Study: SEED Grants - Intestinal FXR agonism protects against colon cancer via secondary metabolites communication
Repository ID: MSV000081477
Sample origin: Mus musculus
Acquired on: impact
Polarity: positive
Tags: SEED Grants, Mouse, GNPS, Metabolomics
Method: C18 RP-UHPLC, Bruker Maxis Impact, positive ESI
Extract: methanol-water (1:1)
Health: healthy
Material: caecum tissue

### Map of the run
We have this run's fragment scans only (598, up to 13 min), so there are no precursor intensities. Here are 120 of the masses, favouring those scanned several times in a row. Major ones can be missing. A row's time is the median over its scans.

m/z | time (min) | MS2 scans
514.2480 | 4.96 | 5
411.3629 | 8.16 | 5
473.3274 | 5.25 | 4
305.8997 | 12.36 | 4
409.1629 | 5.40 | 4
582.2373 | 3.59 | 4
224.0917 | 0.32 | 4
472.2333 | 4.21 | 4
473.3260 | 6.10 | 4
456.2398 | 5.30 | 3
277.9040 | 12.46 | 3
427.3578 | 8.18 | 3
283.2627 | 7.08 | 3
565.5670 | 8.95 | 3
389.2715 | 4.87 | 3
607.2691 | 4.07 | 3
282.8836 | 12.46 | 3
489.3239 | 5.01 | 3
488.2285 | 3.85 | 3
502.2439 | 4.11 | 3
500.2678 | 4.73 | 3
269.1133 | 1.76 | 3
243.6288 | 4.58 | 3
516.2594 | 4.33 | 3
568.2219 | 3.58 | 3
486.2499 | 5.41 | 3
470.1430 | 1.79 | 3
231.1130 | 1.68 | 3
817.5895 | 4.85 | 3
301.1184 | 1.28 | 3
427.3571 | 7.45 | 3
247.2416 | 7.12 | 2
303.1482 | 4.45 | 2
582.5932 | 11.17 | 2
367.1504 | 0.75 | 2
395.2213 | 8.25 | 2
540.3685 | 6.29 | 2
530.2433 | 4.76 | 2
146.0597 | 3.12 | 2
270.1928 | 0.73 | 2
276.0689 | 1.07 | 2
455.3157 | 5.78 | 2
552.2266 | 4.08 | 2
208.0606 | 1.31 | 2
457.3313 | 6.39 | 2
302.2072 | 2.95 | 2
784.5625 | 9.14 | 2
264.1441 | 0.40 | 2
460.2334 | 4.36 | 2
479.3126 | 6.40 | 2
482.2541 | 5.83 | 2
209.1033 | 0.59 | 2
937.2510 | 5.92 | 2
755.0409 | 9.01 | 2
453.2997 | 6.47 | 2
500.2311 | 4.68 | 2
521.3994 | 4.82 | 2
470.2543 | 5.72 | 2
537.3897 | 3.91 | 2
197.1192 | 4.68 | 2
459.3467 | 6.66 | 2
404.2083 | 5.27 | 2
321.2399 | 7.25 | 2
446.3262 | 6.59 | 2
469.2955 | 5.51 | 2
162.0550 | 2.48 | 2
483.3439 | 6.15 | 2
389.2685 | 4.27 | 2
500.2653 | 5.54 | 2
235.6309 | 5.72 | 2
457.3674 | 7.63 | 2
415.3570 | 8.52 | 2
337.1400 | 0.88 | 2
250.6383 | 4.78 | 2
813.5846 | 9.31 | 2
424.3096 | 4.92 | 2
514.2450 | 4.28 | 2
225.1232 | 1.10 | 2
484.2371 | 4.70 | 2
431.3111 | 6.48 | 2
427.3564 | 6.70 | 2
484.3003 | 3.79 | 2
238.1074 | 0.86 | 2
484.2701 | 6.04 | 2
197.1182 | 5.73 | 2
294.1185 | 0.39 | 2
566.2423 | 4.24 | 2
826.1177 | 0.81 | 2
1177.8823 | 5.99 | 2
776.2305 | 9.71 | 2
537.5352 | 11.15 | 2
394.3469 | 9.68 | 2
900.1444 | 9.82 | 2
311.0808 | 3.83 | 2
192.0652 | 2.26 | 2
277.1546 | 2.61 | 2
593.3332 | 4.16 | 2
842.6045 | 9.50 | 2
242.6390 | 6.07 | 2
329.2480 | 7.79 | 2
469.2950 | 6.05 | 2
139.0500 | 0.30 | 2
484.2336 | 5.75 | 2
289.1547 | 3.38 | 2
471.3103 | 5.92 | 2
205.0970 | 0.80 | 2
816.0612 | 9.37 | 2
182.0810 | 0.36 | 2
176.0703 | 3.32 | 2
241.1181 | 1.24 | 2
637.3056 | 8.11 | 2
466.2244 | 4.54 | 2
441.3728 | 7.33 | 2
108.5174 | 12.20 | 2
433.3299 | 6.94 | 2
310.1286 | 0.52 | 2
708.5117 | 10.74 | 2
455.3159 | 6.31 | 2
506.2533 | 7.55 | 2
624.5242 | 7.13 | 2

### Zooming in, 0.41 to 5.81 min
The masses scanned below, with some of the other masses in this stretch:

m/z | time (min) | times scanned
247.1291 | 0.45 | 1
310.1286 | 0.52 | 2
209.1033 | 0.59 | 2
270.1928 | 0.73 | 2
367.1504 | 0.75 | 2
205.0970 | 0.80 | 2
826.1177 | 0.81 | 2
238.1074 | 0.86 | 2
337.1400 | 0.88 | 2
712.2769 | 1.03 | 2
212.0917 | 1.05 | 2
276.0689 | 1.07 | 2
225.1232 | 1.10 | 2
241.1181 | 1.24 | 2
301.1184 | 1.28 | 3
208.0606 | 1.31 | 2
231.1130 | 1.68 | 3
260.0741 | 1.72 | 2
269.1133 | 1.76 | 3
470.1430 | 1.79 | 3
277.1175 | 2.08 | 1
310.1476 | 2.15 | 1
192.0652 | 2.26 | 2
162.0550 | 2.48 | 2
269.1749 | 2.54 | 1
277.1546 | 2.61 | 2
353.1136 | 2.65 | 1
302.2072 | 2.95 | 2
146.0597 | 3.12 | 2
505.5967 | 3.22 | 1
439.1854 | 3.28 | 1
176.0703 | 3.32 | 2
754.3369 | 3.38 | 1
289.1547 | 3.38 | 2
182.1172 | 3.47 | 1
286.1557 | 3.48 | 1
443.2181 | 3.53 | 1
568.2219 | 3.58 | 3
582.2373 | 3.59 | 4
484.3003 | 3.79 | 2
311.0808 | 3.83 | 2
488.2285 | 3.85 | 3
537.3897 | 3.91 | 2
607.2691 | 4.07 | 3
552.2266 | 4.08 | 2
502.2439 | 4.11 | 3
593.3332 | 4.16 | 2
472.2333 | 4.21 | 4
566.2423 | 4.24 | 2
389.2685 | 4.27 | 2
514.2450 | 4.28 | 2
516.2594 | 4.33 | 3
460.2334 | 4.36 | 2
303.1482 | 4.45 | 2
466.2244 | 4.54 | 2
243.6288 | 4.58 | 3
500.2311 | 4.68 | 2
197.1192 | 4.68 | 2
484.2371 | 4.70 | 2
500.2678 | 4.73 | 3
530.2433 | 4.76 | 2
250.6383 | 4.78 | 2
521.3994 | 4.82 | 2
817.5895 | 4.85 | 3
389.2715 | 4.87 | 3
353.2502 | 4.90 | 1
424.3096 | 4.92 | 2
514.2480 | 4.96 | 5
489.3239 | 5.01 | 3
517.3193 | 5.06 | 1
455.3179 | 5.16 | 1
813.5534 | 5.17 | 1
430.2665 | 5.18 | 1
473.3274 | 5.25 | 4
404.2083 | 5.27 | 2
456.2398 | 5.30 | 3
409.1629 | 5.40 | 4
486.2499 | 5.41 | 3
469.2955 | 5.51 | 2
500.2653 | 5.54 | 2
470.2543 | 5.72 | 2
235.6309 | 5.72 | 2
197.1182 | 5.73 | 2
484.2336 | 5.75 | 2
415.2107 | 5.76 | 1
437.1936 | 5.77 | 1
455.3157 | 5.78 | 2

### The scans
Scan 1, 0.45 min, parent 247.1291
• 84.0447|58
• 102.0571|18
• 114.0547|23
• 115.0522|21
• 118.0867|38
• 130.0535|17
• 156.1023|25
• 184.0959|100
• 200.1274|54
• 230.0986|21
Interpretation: Ion C10H19N2O5+, likely [M+H]+ of C10H18N2O5; structure open.
Structure candidates for C10H18N2O5 [M+H]+, most likely first:
  gamma-glutamylvaline, CC(C)C(NC(=O)CCC(N)C(=O)O)C(=O)O (0.39)
  2-amino-5-[[(1S)-1-carboxybutyl]amino]-5-oxopentanoic acid, CCCC(NC(=O)CCC(N)C(=O)O)C(=O)O (0.18)
  something else (0.43)
Peak formulas, by exact mass:
  84.0447: C4H6NO+ (loss of C6H13NO4)
  114.0547: C5H8NO2+ (loss of C5H11NO3)
  118.0867: C5H12NO2+ (loss of C5H7NO3)
  156.1023: C8H14NO2+ (loss of C2H5NO3)
  184.0959: C9H14NO3+ (loss of CH5NO2)

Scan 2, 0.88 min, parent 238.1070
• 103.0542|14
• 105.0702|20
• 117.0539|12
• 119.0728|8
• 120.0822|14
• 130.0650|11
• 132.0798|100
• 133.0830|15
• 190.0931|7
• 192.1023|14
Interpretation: [M+H]+ of C12H15NO4; a weak lead is 2-[(2-methoxyacetyl)amino]-3-phenylpropanoic acid, COCC(=O)NC(Cc1ccccc1)C(=O)O or something close to it.
Structure candidates for C12H15NO4 [M+H]+, most likely first:
  2-[(2-methoxyacetyl)amino]-3-phenylpropanoic acid, COCC(=O)NC(Cc1ccccc1)C(=O)O (0.34)
  N-lactoyl-phenylalanine, CC(O)C(=O)NC(Cc1ccccc1)C(=O)O (0.05)
  something else (0.61)
Peak formulas, by exact mass:
  103.0542: C8H7+ (loss of C4H9NO4)
  105.0702: C8H9+ (loss of C4H7NO4)
  117.0539: C5H9O3+ (loss of C7H7NO)
  130.0650: C9H8N+ (loss of C3H8O4)
  132.0798: C9H10N+ (loss of C3H6O4)
  192.1023: C11H14NO2+ (loss of CH2O2)

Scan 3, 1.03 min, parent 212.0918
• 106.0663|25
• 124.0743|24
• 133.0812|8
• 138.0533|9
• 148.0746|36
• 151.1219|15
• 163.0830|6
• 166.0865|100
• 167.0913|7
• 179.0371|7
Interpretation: Ion C10H14NO4+, likely [M+H]+ of C10H13NO4; structure open.
Peak formulas, by exact mass:
  148.0746: C9H10NO+ (loss of CH2O2 + H2O)
  166.0865: C9H12NO2+ (loss of CH2O2)

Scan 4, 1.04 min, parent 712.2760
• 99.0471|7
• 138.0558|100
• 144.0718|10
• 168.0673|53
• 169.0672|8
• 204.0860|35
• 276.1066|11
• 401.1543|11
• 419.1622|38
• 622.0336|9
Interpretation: Best ion formula, uncertain: C28H46N3O18+. Likely class: Organooxygen compounds.
Structure candidates for C28H42N2O18 [M+NH4]+, most likely first:
  COCC1OC(OCC2OC(Oc3ccc([N+](=O)[O-])cc3)C(O)C(O)C2O)C(OC2OC(CO)C(O)C(O)C2NC(C)=O)C(O)C1OC (0.19)
  something else (0.81)
Peak formulas, by exact mass:
  168.0673: C11H8N2+•
  204.0860: C8H14NO5+
  276.1066: C11H18NO7+
  401.1543: C17H25N2O9+

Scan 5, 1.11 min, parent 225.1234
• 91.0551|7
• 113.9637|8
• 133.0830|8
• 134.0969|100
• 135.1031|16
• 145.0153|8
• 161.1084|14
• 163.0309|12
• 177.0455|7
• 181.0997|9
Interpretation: Best ion formula, uncertain: C11H17N2O3+.
Peak formulas, by exact mass:
  134.0969: C9H12N+ (loss of C2H5NO3)

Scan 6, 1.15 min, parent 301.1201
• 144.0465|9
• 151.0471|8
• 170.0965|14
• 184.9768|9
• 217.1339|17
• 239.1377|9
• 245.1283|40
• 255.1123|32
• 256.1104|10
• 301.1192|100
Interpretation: Best ion formula, uncertain: C16H17N2O4+. This scan alone may not settle the call.

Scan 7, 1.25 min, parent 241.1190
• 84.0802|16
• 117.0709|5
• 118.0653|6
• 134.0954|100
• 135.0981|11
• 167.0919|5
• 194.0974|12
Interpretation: Best ion formula, uncertain: C11H17N2O4+. This scan alone may not settle the call.
Peak formulas, by exact mass:
  84.0802: C5H10N+ (loss of C6H7NO4)
  118.0653: C8H8N+ (loss of C3H9NO4)
  134.0954: C9H12N+ (loss of C2H5NO4)

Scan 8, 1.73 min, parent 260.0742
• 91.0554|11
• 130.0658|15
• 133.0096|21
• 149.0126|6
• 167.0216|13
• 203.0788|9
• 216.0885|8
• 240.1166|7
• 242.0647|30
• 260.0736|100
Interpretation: Ion formula C14H14NO2S+; adduct and structure open. This scan alone may not settle the call.

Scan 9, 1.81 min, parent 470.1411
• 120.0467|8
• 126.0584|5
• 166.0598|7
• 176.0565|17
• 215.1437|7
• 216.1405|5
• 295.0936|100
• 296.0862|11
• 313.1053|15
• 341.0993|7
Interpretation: Ion C20H20N7O7+, likely [M+H]+ of C20H19N7O7; structure open.
Peak formulas, by exact mass:
  176.0565: C7H6N5O+
  295.0936: C14H11N6O2+ (loss of C6H9NO5)
  296.0862: C12H14N3O6+ (loss of C8H6N4O)
  341.0993: C15H13N6O4+ (loss of C5H7NO3)

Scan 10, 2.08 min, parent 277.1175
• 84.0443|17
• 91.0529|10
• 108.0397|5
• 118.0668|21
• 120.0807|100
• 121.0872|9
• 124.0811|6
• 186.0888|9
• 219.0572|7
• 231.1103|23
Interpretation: Best ion formula, uncertain: C14H17N2O4+.
Peak formulas, by exact mass:
  84.0443: C4H6NO+ (loss of C10H11NO3)
  120.0807: C8H10N+ (loss of C6H7NO4)

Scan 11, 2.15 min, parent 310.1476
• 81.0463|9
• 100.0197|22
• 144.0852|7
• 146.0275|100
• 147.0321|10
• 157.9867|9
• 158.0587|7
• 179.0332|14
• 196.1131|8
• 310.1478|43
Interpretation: Formula: undetermined. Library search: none.

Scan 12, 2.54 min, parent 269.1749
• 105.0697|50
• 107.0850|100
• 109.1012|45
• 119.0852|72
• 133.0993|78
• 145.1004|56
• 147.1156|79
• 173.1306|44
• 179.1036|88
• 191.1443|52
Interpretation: Best ion formula, uncertain: C15H25O4+. This scan alone may not settle the call.
Peak formulas, by exact mass:
  105.0697: C8H9+ (loss of C7H16O4)
  107.0850: C8H11+ (loss of C7H14O4)
  109.1012: C8H13+ (loss of C7H12O4)
  119.0852: C9H11+ (loss of C6H14O4)
  145.1004: C11H13+
  147.1156: C11H15+ (loss of C4H10O4)

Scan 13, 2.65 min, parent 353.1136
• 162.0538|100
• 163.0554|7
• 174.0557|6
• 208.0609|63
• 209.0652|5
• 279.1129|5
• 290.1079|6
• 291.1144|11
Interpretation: Ion C19H17N2O5+, likely [M+H]+ of C19H16N2O5; structure open. This scan alone may not settle the call.
Peak formulas, by exact mass:
  162.0538: C9H8NO2+ (loss of C10H9NO3)
  208.0609: C10H10NO4+ (loss of C9H7NO)
  279.1129: C17H15N2O2+ (loss of C2H2O3)

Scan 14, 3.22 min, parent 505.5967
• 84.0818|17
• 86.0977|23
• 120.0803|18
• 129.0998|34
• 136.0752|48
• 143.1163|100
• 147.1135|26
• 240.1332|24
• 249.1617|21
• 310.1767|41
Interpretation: Fragments with one fitting formula: 120.0803 C8H10N+. Formula: undetermined. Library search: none.

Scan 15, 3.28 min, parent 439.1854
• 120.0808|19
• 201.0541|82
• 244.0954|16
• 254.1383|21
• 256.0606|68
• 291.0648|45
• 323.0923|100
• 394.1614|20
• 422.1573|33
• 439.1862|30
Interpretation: Best ion formula, uncertain: C24H27N2O6+.
Peak formulas, by exact mass:
  120.0808: C8H10N+
  201.0541: C12H9O3+
  244.0954: C14H14NO3+ (loss of C10H13NO3)
  254.1383: C13H20NO4+ (loss of C11H7NO2)
  256.0606: C14H10NO4+ (loss of C10H17NO2)
  291.0648: C18H11O4+ (loss of C6H16N2O2)
  323.0923: C19H15O5+ (loss of C5H12N2O)
  422.1573: C24H24NO6+ (loss of NH3)
  439.1862: C24H27N2O6+ precursor

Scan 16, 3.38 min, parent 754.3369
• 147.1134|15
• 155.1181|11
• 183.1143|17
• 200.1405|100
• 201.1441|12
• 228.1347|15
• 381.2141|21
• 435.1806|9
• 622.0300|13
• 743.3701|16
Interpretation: Fragments with one fitting formula: 155.1181 C8H15N2O+. Formula: undetermined. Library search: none.

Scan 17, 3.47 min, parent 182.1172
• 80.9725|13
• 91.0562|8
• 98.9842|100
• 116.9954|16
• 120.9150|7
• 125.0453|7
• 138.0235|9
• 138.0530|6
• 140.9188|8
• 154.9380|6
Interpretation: Best ion formula, uncertain: C10H16NO2+. Much of the strong signal is not assigned to this ion.

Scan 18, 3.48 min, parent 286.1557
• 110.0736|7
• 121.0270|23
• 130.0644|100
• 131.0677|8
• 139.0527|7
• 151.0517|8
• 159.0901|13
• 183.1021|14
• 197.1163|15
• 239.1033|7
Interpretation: Best ion formula, uncertain: C16H20N3O2+. This scan alone may not settle the call.
Peak formulas, by exact mass:
  121.0270: C5H3N3O+•
  130.0644: C9H8N+ (loss of C7H12N2O2)
  197.1163: C9H15N3O2+•

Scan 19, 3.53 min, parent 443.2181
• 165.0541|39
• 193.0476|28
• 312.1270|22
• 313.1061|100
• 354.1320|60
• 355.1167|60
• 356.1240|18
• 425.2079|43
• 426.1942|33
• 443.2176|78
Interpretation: Best ion formula, uncertain: C24H31N2O6+.
Peak formulas, by exact mass:
  165.0541: C9H9O3+
  313.1061: C18H17O5+ (loss of C6H14N2O)
  354.1320: C20H20NO5+ (loss of C4H11NO)
  355.1167: C20H19O6+ (loss of C4H12N2)
  356.1240: C20H20O6+•
  425.2079: C24H29N2O5+ (loss of H2O)
  443.2176: C24H31N2O6+ precursor

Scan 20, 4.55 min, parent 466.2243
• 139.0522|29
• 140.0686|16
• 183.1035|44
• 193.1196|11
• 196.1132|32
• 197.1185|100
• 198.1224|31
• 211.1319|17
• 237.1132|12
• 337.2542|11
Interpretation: Formula: undetermined. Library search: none.

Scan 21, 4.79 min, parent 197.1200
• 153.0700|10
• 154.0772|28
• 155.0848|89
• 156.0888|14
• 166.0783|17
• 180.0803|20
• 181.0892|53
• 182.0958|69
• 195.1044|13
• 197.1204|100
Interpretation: Precursor loses CH5N to 166.0783. Fragments with one fitting formula: 155.0848 C12H11+. Formula: undetermined. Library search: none.

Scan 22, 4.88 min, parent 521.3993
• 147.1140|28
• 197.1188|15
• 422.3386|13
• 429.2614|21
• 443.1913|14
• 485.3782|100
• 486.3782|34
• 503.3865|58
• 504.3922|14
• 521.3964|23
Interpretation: Precursor loses H2O to 503.3865, 2 H2O to 485.3782. Formula: undetermined. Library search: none.

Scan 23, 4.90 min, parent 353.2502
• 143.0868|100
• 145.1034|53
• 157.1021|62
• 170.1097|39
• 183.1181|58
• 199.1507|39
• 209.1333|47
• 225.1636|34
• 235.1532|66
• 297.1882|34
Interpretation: Precursor loses C4H8 to 297.1882. Formula: undetermined. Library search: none.

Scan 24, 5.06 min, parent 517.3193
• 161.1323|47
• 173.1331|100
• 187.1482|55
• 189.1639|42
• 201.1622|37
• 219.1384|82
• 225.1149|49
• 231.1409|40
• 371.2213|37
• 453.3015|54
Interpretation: Best ion formula, uncertain: C30H45O7+.
Peak formulas, by exact mass:
  161.1323: C12H17+
  173.1331: C13H17+
  187.1482: C14H19+
  189.1639: C14H21+
  219.1384: C14H19O2+
  371.2213: C23H31O4+ (loss of C7H14O3)
  453.3015: C29H41O4+ (loss of CH2O2 + H2O)

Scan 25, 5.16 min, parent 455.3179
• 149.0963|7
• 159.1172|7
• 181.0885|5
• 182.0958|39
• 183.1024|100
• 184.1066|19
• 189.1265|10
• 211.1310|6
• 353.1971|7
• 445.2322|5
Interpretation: Fragments with one fitting formula: 159.1172 C12H15+, 149.0963 C10H13O+. Formula: undetermined. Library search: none.

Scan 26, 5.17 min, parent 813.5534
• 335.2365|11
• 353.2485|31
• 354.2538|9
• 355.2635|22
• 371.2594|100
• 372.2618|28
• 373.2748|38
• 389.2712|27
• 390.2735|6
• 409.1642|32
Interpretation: Best ion formula, uncertain: C48H77O10+.
Structure candidates for C24H38O5 [2M+H]+, most likely first:
  CC(CCC(=O)O)C1CCC2C3C(O)C(=O)C4CC(O)CCC4(C)C3CCC12C (0.18)
  something else (0.82)
Peak formulas, by exact mass:
  335.2365: C24H31O+
  353.2485: C24H33O2+
  355.2635: C24H35O2+
  371.2594: C24H35O3+
  373.2748: C24H37O3+
  409.1642: C24H25O6+

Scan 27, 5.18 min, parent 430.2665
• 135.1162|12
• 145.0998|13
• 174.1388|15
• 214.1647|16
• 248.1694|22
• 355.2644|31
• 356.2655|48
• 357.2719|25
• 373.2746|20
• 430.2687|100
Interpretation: Precursor loses C2H2O3 to 356.2655. Fragments with one fitting formula: 135.1162 C10H15+. Formula: undetermined. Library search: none.

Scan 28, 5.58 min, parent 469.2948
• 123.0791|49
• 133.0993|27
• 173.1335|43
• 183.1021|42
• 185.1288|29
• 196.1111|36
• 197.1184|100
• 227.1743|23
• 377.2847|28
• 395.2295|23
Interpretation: Ion formula C29H41O5+; adduct and structure open. This scan alone may not settle the call.

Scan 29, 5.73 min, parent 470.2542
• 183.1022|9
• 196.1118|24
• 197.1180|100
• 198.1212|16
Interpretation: Best ion formula, uncertain: C30H33N2O3+. The selected precursor is its M+1 isotope peak.

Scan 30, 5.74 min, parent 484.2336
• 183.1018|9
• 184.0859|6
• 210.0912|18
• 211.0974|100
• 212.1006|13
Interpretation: [M+H]+ of C28H29N5O3; a weak lead is CN(C(=O)Oc1cccc(-c2ccc(N3CCOCC3)cc2)c1)C1(c2ccnc(C#N)n2)CCCC1 or something close to it.
Peak formulas, by exact mass:
  183.1018: C10H15O3+
  184.0859: C11H10N3+
  210.0912: C14H12NO+
  211.0974: C12H11N4+

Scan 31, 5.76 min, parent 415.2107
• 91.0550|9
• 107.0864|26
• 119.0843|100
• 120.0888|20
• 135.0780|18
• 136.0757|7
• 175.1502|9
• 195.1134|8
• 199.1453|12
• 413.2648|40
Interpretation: Ion formula C24H31O6+; adduct and structure open.

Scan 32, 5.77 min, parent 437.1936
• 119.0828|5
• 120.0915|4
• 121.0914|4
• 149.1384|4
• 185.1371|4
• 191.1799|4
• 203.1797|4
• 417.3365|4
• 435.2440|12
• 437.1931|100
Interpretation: Best ion formula, uncertain: C24H30NaO6+.

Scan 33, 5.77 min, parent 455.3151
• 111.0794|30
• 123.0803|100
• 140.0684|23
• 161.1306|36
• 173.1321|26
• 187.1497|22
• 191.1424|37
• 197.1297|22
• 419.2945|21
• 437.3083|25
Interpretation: Ion formula C29H43O4+; adduct and structure open.
Peak formulas, by exact mass:
  111.0794: C7H11O+
  123.0803: C8H11O+
  173.1321: C13H17+
  191.1424: C13H19O+
  419.2945: C29H39O2+ (loss of 2 H2O)

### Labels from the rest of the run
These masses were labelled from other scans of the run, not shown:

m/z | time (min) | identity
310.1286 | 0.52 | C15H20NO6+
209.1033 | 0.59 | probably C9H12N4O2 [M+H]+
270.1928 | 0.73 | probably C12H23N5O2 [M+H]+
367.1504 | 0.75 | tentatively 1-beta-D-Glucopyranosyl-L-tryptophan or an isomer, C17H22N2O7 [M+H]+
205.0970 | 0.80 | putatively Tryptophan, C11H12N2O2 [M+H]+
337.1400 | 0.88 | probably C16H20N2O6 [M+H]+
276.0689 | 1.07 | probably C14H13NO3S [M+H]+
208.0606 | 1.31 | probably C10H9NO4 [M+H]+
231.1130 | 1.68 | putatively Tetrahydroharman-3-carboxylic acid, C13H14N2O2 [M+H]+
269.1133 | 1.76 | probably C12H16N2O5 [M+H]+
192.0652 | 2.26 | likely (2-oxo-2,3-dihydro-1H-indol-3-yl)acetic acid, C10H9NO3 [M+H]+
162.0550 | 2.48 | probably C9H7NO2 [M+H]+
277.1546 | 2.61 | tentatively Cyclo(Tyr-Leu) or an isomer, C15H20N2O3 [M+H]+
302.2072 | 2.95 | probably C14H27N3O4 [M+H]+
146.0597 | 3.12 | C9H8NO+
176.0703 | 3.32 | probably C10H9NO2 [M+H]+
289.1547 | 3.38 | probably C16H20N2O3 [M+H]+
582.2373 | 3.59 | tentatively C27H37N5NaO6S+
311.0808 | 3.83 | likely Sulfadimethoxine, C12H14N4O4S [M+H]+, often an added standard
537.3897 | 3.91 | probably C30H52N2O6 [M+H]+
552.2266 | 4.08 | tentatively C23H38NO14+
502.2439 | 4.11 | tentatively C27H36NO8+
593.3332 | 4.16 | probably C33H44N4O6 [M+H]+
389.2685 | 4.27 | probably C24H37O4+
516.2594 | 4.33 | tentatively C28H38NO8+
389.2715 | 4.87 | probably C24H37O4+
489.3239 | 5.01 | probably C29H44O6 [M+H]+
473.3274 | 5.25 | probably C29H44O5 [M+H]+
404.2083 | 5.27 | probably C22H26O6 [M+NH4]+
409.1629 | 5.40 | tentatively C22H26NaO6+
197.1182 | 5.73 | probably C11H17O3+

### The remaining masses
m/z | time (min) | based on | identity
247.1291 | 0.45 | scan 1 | probably C10H18N2O5 [M+H]+
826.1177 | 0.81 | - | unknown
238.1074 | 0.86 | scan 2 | tentatively 2-[(2-methoxyacetyl)amino]-3-phenylpropanoic acid or an isomer, C12H15NO4 [M+H]+
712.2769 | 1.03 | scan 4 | tentatively C28H46N3O18+
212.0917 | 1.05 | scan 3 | probably C10H13NO4 [M+H]+
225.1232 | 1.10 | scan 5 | tentatively C11H17N2O3+
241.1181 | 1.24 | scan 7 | tentatively C11H17N2O4+
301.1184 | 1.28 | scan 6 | tentatively C16H17N2O4+
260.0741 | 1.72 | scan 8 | probably C14H14NO2S+
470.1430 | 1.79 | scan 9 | probably C20H19N7O7 [M+H]+
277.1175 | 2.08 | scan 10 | tentatively C14H17N2O4+
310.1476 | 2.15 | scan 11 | unknown
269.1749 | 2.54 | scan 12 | tentatively C15H25O4+
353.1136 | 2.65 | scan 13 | probably C19H16N2O5 [M+H]+
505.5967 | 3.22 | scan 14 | unknown
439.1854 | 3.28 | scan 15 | tentatively C24H27N2O6+
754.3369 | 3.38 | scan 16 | unknown
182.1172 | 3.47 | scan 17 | tentatively C10H16NO2+ (the spectrum may be mixed)
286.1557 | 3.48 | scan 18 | tentatively C16H20N3O2+
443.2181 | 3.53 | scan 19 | tentatively C24H31N2O6+
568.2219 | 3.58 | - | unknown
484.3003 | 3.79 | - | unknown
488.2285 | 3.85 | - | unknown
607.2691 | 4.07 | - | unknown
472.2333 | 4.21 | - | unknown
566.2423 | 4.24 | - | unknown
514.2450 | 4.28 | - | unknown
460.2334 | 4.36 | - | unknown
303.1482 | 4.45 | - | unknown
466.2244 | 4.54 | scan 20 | unknown
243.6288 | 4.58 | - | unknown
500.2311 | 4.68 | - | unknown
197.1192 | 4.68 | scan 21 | unknown
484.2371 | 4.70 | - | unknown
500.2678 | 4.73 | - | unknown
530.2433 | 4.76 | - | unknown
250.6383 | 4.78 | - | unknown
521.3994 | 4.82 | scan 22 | unknown
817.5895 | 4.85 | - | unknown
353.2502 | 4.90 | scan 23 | unknown
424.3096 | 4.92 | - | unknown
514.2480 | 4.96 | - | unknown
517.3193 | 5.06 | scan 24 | tentatively C30H45O7+
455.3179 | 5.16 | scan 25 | unknown
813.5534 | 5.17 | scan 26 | tentatively C48H77O10+
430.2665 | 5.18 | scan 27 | unknown
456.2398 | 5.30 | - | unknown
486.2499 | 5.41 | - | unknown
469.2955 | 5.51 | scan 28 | probably C29H41O5+
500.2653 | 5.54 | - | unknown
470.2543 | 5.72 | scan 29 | perhaps an isotope peak of C30H33N2O3+
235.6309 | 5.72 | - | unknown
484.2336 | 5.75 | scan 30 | tentatively CN(C(=O)Oc1cccc(-c2ccc(N3CCOCC3)cc2)c1)C1(c2ccnc(C#N)n2)CCCC1 or an isomer, C28H29N5O3 [M+H]+
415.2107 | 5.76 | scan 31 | probably C24H31O6+
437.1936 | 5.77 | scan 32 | tentatively C24H30NaO6+
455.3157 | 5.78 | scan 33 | C29H43O4+